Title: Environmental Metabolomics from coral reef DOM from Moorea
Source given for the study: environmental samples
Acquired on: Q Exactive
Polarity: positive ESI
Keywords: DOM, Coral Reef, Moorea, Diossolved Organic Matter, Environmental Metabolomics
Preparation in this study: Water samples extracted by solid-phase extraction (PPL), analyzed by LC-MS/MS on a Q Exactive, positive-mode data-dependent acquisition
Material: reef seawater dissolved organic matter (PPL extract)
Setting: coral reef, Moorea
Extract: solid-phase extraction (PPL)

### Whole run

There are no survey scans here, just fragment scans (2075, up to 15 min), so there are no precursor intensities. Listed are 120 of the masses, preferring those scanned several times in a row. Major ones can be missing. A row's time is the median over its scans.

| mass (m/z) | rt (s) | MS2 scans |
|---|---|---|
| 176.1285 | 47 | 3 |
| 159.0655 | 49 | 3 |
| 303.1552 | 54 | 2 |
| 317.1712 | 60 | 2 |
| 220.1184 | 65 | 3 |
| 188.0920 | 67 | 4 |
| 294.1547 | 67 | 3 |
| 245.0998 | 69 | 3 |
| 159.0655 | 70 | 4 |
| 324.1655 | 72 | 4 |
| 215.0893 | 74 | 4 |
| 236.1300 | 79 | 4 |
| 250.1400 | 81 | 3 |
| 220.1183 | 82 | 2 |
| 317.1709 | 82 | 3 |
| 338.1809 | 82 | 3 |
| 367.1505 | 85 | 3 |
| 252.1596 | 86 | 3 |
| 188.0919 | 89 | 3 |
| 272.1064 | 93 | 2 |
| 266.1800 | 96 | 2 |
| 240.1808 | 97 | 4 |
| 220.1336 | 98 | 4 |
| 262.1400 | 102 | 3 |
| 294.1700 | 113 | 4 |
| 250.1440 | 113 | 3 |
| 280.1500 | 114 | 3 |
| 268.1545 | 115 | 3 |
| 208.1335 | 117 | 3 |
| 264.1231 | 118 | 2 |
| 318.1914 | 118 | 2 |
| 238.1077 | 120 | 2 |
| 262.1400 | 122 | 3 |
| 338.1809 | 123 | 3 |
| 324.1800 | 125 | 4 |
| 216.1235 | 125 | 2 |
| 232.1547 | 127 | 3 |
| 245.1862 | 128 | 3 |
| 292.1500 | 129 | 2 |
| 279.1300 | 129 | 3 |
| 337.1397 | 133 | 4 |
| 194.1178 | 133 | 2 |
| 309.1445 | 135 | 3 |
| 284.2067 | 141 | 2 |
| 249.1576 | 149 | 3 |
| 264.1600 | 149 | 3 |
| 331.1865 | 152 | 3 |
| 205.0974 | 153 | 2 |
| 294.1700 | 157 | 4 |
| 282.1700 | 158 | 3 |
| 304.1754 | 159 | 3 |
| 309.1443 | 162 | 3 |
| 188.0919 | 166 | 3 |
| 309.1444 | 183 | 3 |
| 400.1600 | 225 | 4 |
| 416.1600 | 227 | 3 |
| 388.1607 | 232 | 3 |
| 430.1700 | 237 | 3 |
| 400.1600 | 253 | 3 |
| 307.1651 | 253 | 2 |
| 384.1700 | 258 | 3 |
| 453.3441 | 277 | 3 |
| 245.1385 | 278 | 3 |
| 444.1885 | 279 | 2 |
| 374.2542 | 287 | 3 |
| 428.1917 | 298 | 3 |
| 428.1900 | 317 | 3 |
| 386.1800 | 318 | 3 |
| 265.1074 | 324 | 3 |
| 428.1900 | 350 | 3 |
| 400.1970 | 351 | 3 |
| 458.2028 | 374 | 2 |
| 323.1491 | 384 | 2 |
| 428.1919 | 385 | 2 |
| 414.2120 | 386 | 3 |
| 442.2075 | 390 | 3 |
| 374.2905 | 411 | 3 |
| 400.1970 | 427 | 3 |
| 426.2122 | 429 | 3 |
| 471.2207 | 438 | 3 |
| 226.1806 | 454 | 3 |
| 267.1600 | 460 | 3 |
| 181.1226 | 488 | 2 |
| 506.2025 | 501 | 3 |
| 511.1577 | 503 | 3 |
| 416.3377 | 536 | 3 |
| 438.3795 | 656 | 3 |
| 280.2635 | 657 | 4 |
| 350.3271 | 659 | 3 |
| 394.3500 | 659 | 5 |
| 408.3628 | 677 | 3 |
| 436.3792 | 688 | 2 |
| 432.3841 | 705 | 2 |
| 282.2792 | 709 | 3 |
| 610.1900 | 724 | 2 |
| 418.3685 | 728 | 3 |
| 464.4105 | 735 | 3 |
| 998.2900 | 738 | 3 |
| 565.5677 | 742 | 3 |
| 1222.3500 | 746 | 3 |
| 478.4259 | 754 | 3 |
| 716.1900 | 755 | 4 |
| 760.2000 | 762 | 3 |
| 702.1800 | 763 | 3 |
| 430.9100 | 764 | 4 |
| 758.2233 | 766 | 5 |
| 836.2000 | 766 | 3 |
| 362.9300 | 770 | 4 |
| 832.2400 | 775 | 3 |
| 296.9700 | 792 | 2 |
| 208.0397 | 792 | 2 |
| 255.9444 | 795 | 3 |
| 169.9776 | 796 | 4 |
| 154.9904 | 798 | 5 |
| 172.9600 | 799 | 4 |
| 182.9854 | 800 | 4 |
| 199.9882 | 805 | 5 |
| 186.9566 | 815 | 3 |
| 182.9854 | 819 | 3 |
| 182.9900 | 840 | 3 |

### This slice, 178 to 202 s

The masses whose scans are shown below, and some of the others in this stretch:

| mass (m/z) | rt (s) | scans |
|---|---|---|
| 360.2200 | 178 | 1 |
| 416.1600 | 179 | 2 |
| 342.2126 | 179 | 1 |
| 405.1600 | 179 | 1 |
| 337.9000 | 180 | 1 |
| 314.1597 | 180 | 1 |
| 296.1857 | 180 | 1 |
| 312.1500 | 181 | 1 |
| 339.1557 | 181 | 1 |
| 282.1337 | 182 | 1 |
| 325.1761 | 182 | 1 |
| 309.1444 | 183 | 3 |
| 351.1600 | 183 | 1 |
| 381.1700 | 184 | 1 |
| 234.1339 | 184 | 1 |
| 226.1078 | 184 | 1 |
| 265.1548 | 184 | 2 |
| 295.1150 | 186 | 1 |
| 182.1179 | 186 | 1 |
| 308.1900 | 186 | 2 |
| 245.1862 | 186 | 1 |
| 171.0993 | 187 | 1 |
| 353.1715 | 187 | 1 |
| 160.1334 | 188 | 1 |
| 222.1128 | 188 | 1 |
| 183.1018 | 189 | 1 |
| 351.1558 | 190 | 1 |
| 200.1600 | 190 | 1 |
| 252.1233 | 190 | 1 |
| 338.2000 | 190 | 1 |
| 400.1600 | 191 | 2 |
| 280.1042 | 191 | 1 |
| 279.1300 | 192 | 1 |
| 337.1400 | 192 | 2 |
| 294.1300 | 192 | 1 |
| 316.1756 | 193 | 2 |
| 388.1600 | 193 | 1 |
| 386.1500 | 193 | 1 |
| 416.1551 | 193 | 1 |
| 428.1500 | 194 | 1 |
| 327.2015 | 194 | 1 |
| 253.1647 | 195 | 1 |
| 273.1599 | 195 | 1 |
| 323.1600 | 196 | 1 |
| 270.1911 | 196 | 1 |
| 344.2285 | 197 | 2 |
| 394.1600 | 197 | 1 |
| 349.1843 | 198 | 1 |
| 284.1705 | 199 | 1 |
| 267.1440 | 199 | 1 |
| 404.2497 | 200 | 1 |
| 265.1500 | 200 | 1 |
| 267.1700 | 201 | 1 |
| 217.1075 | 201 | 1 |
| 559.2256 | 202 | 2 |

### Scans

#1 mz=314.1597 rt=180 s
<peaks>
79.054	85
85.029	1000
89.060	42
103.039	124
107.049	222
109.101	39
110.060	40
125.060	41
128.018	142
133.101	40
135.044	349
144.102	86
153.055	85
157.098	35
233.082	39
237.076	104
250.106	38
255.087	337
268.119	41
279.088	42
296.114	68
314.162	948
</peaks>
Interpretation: The ion is C15H24NO6+. (p = 1.00). Likely class: Fatty Acyls.
Peak formulas, by exact mass:
314.162: C15H24NO6+ (precursor)
268.119: C13H18NO5+ loss of C2H6O
255.087: C12H15O6+ loss of C3H9N
237.076: C12H13O5+
153.055: C8H9O3+
144.102: C7H14NO2+
135.044: C8H7O2+
133.101: C10H13+
125.060: C7H9O2+
107.049: C7H7O+
103.039: C4H7O3+
89.060: C4H9O2+
85.029: C4H5O2+
79.054: C6H7+

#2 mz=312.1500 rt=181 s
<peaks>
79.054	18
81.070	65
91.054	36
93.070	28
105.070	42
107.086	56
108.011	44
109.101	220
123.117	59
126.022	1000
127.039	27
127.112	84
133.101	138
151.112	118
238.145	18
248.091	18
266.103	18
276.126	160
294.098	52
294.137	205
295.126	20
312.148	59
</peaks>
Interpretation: Formula C18H18FN3O ([M+H]+), rings plus double bonds: 11. No structure assigned.
Peak formulas, by exact mass:
312.148: C18H19FN3O+ (precursor)
276.126: C18H16N2O+•
151.112: C10H15O+
133.101: C10H13+
127.112: C8H15O+
123.117: C9H15+
109.101: C8H13+
107.086: C8H11+
105.070: C8H9+
81.070: C6H9+

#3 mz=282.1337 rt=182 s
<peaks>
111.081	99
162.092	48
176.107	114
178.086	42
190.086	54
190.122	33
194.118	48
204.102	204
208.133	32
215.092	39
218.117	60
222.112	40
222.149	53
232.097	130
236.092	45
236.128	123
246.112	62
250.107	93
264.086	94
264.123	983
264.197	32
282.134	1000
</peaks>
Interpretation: The ion is C14H20NO5+. (p = 1.00).
Peak formulas, by exact mass:
282.134: C14H20NO5+ (precursor)
264.123: C14H18NO4+ loss of H2O
250.107: C13H16NO4+ loss of CH4O
246.112: C14H16NO3+ loss of 2 H2O
236.128: C13H18NO3+ loss of CH2O2
236.092: C12H14NO4+ loss of C2H6O
232.097: C13H14NO3+
222.112: C12H16NO3+ loss of C2H4O2
218.117: C13H16NO2+ loss of CH2O2 + H2O
215.092: C10H15O5+ loss of C4H5N
204.102: C12H14NO2+ loss of C2H6O3
194.118: C11H16NO2+ loss of C3H4O3
190.086: C11H12NO2+ loss of C3H8O3
178.086: C10H12NO2+
176.107: C11H14NO+
162.092: C10H12NO+
111.081: C7H11O+

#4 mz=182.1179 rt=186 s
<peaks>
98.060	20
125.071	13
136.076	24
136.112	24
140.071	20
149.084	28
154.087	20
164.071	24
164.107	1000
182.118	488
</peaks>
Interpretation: Ion C10H16NO2+, likely [M+H]+ of C10H15NO2; structure open. (p = 0.98).
Peak formulas, by exact mass:
182.118: C10H16NO2+ (precursor)
164.107: C10H14NO+ loss of H2O

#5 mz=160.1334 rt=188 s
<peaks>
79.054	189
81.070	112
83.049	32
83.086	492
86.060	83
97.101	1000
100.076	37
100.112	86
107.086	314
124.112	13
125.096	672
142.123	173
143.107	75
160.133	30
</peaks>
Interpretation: The ion is C8H18NO2+. (p = 1.00).
Peak formulas, by exact mass:
160.133: C8H18NO2+ (precursor)
143.107: C8H15O2+ loss of NH3
142.123: C8H16NO+ loss of H2O
125.096: C8H13O+ loss of H2O + NH3
107.086: C8H11+ loss of 2 H2O + NH3
100.112: C6H14N+ loss of C2H4O2
97.101: C7H13+ loss of CH5NO2
86.060: C4H8NO+ loss of C4H10O
83.086: C6H11+ loss of C2H7NO2
81.070: C6H9+
79.054: C6H7+

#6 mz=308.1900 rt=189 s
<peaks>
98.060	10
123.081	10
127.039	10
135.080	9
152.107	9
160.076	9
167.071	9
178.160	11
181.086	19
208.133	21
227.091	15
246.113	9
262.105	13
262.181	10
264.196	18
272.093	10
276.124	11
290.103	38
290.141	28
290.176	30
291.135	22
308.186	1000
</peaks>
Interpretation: Fragments with one fitting formula: 98.060 C5H8NO+.

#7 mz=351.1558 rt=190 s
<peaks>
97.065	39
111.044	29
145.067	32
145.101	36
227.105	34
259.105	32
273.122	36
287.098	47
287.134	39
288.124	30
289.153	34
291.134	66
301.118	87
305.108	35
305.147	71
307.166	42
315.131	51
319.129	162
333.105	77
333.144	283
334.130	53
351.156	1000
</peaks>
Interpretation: Tentative composition C17H23N2O6+. (p = 0.85).
Peak formulas, by exact mass:
351.156: C17H23N2O6+ (precursor)
333.144: C17H21N2O5+ loss of H2O
319.129: C16H19N2O5+ loss of CH4O
307.166: C16H23N2O4+ loss of CO2
301.118: C16H17N2O4+
291.134: C15H19N2O4+ loss of C2H4O2
288.124: C16H18NO4+ loss of CH5NO2
259.105: C11H17NO6+•
145.101: C11H13+
111.044: C6H7O2+
97.065: C6H9O+

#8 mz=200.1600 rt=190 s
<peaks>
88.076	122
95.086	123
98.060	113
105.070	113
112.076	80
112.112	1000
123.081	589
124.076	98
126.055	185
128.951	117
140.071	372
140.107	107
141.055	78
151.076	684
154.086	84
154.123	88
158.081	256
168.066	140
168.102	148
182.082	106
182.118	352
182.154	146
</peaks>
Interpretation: No annotation.

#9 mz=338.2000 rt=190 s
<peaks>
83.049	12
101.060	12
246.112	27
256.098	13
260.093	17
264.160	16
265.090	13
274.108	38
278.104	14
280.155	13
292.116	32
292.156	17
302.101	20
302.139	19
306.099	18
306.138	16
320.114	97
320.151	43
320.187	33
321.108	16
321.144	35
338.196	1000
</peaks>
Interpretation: Fragments with one fitting formula: 101.060 C5H9O2+, 83.049 C5H7O+.

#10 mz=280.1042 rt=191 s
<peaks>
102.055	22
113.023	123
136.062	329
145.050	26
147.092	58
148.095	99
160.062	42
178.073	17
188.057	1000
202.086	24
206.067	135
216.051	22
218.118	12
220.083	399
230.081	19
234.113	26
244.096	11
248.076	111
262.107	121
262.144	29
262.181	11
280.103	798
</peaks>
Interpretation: Ion C11H14N5O4+, likely [M+H]+ of C11H13N5O4; structure open. (p = 0.97). Likely class: Carboxylic acids and derivatives.
Peak formulas, by exact mass:
280.103: C11H14N5O4+ (precursor)
220.083: C9H10N5O2+ loss of C2H4O2
206.067: C8H8N5O2+ loss of C3H6O2
188.057: C8H6N5O+ loss of C3H8O3
160.062: C7H6N5+
147.092: C9H11N2+
136.062: C5H6N5+
113.023: C5H5O3+
Structure candidates for C11H13N5O4 [M+H]+, most likely first:
0.17 COC(=O)CC(Nc1ncnc2nc[nH]c12)C(=O)OC (in silico)
0.83 none of these

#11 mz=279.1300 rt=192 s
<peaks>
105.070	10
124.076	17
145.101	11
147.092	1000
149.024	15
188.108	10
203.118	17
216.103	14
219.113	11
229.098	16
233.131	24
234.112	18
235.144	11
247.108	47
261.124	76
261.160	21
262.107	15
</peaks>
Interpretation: Tentative formulas, best first: C9H19N4O6+, score 0.48.

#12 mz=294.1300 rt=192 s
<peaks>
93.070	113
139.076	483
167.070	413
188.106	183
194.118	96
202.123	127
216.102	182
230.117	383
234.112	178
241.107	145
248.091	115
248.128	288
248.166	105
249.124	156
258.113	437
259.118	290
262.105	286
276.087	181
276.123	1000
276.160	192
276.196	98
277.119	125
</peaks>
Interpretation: Fragments with one fitting formula: 167.070 C9H11O3+, 139.076 C8H11O2+, 93.070 C7H9+.

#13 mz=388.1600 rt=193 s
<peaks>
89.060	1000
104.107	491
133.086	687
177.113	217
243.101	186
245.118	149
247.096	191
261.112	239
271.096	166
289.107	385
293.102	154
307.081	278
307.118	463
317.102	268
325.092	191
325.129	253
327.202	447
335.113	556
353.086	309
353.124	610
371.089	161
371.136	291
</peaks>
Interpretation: Mass differences fit H2O + NH3 to 353.124. Tentative formulas, best first: C17H26NO9+, score 0.72. If C17H26NO9+: peaks explained: 353.124 C17H21O8+, 335.113 C17H19O7+, 325.129 C16H21O7+, 325.092 C15H17O8+, 317.102 C17H17O6+, 307.118 C16H19O6+, 307.081 C15H15O7+, 293.102 C15H17O6+, 289.107 C16H17O5+, 271.096 C16H15O4+, 261.112 C15H17O4+, 247.096 C14H15O4+, 245.118 C15H17O3+, 243.101 C15H15O3+, 177.113 C8H17O4+, 133.086 C6H13O3+, 89.060 C4H9O2+.

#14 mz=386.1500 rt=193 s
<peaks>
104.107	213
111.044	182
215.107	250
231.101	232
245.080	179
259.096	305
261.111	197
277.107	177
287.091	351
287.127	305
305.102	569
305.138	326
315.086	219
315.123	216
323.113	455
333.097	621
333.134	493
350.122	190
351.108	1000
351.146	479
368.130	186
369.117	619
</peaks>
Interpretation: Reads as calcium adduct ion (CaC16H28NO7+). (p = 0.64)

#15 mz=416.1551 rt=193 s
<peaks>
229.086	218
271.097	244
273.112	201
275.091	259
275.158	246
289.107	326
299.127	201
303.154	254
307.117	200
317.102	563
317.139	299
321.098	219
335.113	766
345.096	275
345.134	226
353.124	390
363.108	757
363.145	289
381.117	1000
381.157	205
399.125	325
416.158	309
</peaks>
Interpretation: Ion C18H26NO10+, likely [M+NH4]+ of C18H22O10; structure open. (p = 0.96).
Peak formulas, by exact mass:
416.158: C18H26NO10+ (precursor)
381.117: C18H21O9+ loss of H2O + NH3
363.108: C18H19O8+ loss of 2 H2O + NH3
353.124: C17H21O8+ loss of CH5NO2
345.096: C18H17O7+
335.113: C17H19O7+
321.098: C16H17O7+
317.102: C17H17O6+
307.117: C16H19O6+
289.107: C16H17O5+
275.091: C15H15O5+
273.112: C16H17O4+
271.097: C16H15O4+

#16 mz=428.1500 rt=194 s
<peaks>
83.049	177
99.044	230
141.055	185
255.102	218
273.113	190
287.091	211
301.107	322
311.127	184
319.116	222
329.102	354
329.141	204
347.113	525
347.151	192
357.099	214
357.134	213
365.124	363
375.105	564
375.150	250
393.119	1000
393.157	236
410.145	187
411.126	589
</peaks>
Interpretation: Fragments with one fitting formula: 141.055 C7H9O3+, 99.044 C5H7O2+, 83.049 C5H7O+.

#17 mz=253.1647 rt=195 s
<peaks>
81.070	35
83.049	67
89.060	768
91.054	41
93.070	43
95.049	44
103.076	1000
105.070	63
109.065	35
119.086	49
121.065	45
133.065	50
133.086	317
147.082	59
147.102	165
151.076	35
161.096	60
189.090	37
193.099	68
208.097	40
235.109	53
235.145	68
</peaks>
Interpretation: Tentatively 2,5,8,11,14-Pentaoxahexadecan-16-ol, COCCOCCOCCOCCOCCO or a related isomer (C11H24O6, [M+H]+). (p = 0.54). Likely class: Organooxygen compounds.
Peak formulas, by exact mass:
147.102: C7H15O3+
133.086: C6H13O3+
133.065: C9H9O+
121.065: C8H9O+
119.086: C9H11+
105.070: C8H9+
103.076: C5H11O2+
95.049: C6H7O+
93.070: C7H9+
91.054: C7H7+
89.060: C4H9O2+
83.049: C5H7O+
Structure candidates for C11H24O6 [M+H]+, most likely first:
0.41 2,5,8,11,14-Pentaoxahexadecan-16-ol, COCCOCCOCCOCCOCCO
0.59 none of these

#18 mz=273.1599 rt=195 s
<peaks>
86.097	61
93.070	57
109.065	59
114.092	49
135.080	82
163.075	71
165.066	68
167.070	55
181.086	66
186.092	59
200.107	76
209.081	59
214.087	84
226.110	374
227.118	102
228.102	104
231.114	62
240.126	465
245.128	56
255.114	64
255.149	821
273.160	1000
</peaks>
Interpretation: Tentative composition C16H21N2O2+. (p = 0.82).
Peak formulas, by exact mass:
273.160: C16H21N2O2+ (precursor)
255.149: C16H19N2O+ loss of H2O
245.128: C14H17N2O2+ loss of C2H4
240.126: C15H16N2O+•
228.102: C14H14NO2+ loss of C2H7N
227.118: C14H15N2O+ loss of C2H6O
226.110: C14H14N2O+•
214.087: C13H12NO2+ loss of C3H9N
200.107: C13H14NO+ loss of C3H7NO
186.092: C12H12NO+ loss of C4H9NO
165.066: C8H9N2O2+
163.075: C10H11O2+
135.080: C9H11O+
114.092: C6H12NO+
109.065: C7H9O+
93.070: C7H9+
86.097: C5H12N+

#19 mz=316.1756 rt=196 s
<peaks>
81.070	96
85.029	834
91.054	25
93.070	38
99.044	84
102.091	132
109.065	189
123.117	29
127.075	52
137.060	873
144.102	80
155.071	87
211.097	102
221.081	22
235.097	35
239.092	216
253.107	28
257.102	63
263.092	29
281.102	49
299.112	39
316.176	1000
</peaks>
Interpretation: Fragments are those of a acylcarnitine. Mass fits CAR 8:2;O2, C15H25NO6, as [M+H]+. Only the carbons, unsaturation and extra oxygens of the chain are known.
Peak formulas, by exact mass:
316.176: C15H26NO6+ (precursor)
257.102: C12H17O6+ loss of C3H9N
239.092: C12H15O5+
211.097: C11H15O4+
155.071: C8H11O3+
144.102: C7H14NO2+
137.060: C8H9O2+
127.075: C7H11O2+
109.065: C7H9O+
102.091: C5H12NO+
99.044: C5H7O2+
93.070: C7H9+
85.029: C4H5O2+
81.070: C6H9+

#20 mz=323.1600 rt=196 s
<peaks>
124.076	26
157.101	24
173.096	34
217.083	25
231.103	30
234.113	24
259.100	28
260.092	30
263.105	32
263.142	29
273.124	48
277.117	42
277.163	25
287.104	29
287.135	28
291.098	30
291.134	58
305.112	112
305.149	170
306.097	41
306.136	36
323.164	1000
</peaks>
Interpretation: Mass differences fit H2O to 305.149, CH4O to 291.134. Fragments with one fitting formula: 157.101 C12H13+, 124.076 C7H10NO+.

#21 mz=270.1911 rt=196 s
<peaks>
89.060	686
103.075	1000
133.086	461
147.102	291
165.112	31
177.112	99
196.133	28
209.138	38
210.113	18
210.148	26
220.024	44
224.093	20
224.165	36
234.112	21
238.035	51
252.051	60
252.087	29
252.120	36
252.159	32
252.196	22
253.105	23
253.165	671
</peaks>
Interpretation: Comes out with scan 17, and the two masses fit one molecule, C11H24O6, as [M+H]+ there and [M+NH4]+ here. [M+NH4]+ of C11H24O6: 2,5,8,11,14-Pentaoxahexadecan-16-ol, COCCOCCOCCOCCOCCO. (p = 0.94). Likely class: Organooxygen compounds.
Peak formulas, by exact mass:
253.165: C11H25O6+ loss of NH3
177.112: C8H17O4+
147.102: C7H15O3+ (*CCOCCOCCOC)
133.086: C6H13O3+
103.075: C5H11O2+ (*CCOCCOC)
89.060: C4H9O2+
Structure candidates for C11H24O6 [M+NH4]+, most likely first:
0.94 2,5,8,11,14-Pentaoxahexadecan-16-ol, COCCOCCOCCOCCOCCO
0.06 none of these

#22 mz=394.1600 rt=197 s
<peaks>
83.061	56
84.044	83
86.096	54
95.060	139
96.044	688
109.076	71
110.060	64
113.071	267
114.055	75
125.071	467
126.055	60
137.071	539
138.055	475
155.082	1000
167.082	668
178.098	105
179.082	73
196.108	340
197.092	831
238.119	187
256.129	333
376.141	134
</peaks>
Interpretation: Tentative composition C18H24N3O7+. (p = 0.60).
Peak formulas, by exact mass:
256.129: C11H18N3O4+
238.119: C11H16N3O3+
197.092: C9H13N2O3+
196.108: C9H14N3O2+
179.082: C9H11N2O2+
178.098: C9H12N3O+
167.082: C8H11N2O2+
155.082: C7H11N2O2+
138.055: C7H8NO2+
137.071: C7H9N2O+
126.055: C6H8NO2+
125.071: C6H9N2O+
114.055: C5H8NO2+
113.071: C5H9N2O+
110.060: C6H8NO+
109.076: C6H9N2+
96.044: C5H6NO+
95.060: C5H7N2+
86.096: C5H12N+
84.044: C4H6NO+
83.061: C4H7N2+

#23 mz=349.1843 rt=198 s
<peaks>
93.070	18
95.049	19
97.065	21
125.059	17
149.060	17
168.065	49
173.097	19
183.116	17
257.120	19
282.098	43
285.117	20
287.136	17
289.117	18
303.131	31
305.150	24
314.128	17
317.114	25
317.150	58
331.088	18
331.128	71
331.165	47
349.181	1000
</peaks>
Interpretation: Fragments with one fitting formula: 168.065 C8H10NO3+, 125.059 C7H9O2+, 97.065 C6H9O+, 95.049 C6H7O+, 93.070 C7H9+.

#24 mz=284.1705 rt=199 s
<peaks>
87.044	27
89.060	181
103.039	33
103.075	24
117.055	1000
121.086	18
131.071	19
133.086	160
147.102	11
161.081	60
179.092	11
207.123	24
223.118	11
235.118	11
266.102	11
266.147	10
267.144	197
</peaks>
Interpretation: [M+NH4]+ of C11H22O7; best candidate, uncertain: COC(=O)COCCOCCOCCOCCO. (p = 0.69). Likely class: Carboxylic acids and derivatives.
Peak formulas, by exact mass:
267.144: C11H23O7+ loss of NH3
133.086: C6H13O3+
117.055: C5H9O3+
89.060: C4H9O2+
Structure candidates for C11H22O7 [M+NH4]+, most likely first:
0.69 COC(=O)COCCOCCOCCOCCO
0.31 none of these

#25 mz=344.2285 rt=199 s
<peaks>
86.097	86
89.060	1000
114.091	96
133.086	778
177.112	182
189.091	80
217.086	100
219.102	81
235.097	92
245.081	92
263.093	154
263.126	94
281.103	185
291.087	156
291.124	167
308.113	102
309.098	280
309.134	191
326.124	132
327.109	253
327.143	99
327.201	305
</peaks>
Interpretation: [M+NH4]+ of C14H30O8; probably heptaethylene glycol, OCCOCCOCCOCCOCCOCCOCCO or a near isomer. (p = 0.88).
Peak formulas, by exact mass:
327.201: C14H31O8+ loss of NH3
189.091: C12H13O2+
177.112: C8H17O4+
133.086: C6H13O3+
89.060: C4H9O2+
Structure candidates for C14H30O8 [M+NH4]+, most likely first:
0.14 heptaethylene glycol, OCCOCCOCCOCCOCCOCCOCCO
0.86 none of these

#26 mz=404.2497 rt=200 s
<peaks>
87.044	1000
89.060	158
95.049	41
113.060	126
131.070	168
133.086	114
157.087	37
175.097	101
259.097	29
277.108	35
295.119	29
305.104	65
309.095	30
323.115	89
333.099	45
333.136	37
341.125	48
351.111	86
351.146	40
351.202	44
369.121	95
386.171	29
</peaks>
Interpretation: Tentative composition C16H38NO10+. This ion alone may not settle the call. (p = 0.81).
Peak formulas, by exact mass:
351.202: C16H31O8+ loss of 2 H2O + NH3
175.097: C8H15O4+
133.086: C6H13O3+
131.070: C6H11O3+
113.060: C6H9O2+
95.049: C6H7O+
89.060: C4H9O2+
87.044: C4H7O2+

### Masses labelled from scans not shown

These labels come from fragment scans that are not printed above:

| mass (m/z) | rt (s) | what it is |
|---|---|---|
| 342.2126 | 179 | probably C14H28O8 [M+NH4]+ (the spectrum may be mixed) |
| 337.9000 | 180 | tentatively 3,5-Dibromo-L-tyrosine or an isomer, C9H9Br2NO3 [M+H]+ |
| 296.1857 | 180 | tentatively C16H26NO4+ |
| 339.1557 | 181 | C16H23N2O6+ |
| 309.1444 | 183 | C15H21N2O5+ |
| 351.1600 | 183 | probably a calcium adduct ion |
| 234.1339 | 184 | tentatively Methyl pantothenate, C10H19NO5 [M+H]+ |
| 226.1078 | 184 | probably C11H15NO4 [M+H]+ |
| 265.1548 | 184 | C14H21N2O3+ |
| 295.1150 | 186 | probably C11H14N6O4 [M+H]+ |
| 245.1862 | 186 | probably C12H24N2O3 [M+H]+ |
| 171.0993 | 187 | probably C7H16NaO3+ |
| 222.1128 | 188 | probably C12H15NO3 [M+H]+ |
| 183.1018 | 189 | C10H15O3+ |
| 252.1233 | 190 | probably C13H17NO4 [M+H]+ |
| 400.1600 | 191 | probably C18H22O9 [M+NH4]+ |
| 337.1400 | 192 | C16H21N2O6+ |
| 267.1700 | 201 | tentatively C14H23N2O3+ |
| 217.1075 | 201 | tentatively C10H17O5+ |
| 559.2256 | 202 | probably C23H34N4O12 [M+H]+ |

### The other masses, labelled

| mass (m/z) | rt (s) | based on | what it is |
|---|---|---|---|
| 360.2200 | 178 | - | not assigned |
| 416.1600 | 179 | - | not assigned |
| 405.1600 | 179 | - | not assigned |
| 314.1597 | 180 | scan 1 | C15H24NO6+ |
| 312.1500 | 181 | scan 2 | probably C18H18FN3O [M+H]+ |
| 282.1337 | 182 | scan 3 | C14H20NO5+ |
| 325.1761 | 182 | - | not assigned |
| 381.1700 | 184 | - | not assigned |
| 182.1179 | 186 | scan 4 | probably C10H15NO2 [M+H]+ |
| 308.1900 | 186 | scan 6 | not assigned |
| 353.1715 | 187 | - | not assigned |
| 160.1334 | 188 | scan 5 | C8H18NO2+ |
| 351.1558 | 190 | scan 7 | tentatively C17H23N2O6+ |
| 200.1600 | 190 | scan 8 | not assigned |
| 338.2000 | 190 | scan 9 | not assigned |
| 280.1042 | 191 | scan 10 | probably C11H13N5O4 [M+H]+ |
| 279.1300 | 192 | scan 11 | not assigned |
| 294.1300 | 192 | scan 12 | not assigned |
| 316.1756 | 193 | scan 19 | CAR 8:2;O2, C15H25NO6 [M+H]+ |
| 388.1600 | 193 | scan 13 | not assigned |
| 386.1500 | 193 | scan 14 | probably a calcium adduct ion |
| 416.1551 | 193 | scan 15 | probably C18H22O10 [M+NH4]+ |
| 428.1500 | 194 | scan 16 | not assigned |
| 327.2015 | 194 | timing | probably [M+H]+ of the molecule that gives 344.2285 (likely heptaethylene glycol or an isomer), usually a lab contaminant |
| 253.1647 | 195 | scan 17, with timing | probably [M+H]+ of the molecule that gives 270.1911 (2,5,8,11,14-Pentaoxahexadecan-16-ol), usually a lab contaminant |
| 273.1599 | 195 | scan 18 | tentatively C16H21N2O2+ |
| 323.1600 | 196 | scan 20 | not assigned |
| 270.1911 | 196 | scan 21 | 2,5,8,11,14-Pentaoxahexadecan-16-ol, C11H24O6 [M+NH4]+, usually a lab contaminant |
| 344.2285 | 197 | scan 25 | likely heptaethylene glycol or an isomer, C14H30O8 [M+NH4]+, usually a lab contaminant |
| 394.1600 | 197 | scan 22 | tentatively C18H24N3O7+ |
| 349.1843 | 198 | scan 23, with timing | probably [M+Na]+ of the molecule that gives 344.2285 (likely heptaethylene glycol or an isomer), usually a lab contaminant |
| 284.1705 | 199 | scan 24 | tentatively COC(=O)COCCOCCOCCOCCO, C11H22O7 [M+NH4]+, usually a lab contaminant |
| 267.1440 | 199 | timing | probably [M+H]+ of the molecule that gives 284.1705 (tentatively COC(=O)COCCOCCOCCOCCO), usually a lab contaminant |
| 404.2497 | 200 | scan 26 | tentatively C16H38NO10+ |
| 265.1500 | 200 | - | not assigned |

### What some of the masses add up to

- At 196 s, 2 masses probably come from one molecule, 2,5,8,11,14-Pentaoxahexadecan-16-ol (C11H24O6), usually a lab contaminant: 270.1911 [M+NH4]+ and 253.1647 [M+H]+.
- At 197 s, 3 masses probably come from one molecule, likely heptaethylene glycol or an isomer (C14H30O8), usually a lab contaminant: 344.2285 [M+NH4]+, 327.2015 [M+H]+ and 349.1843 [M+Na]+.
- At 199 s, 2 masses probably come from one molecule, tentatively COC(=O)COCCOCCOCCOCCO (C11H22O7), usually a lab contaminant: 284.1705 [M+NH4]+ and 267.1440 [M+H]+.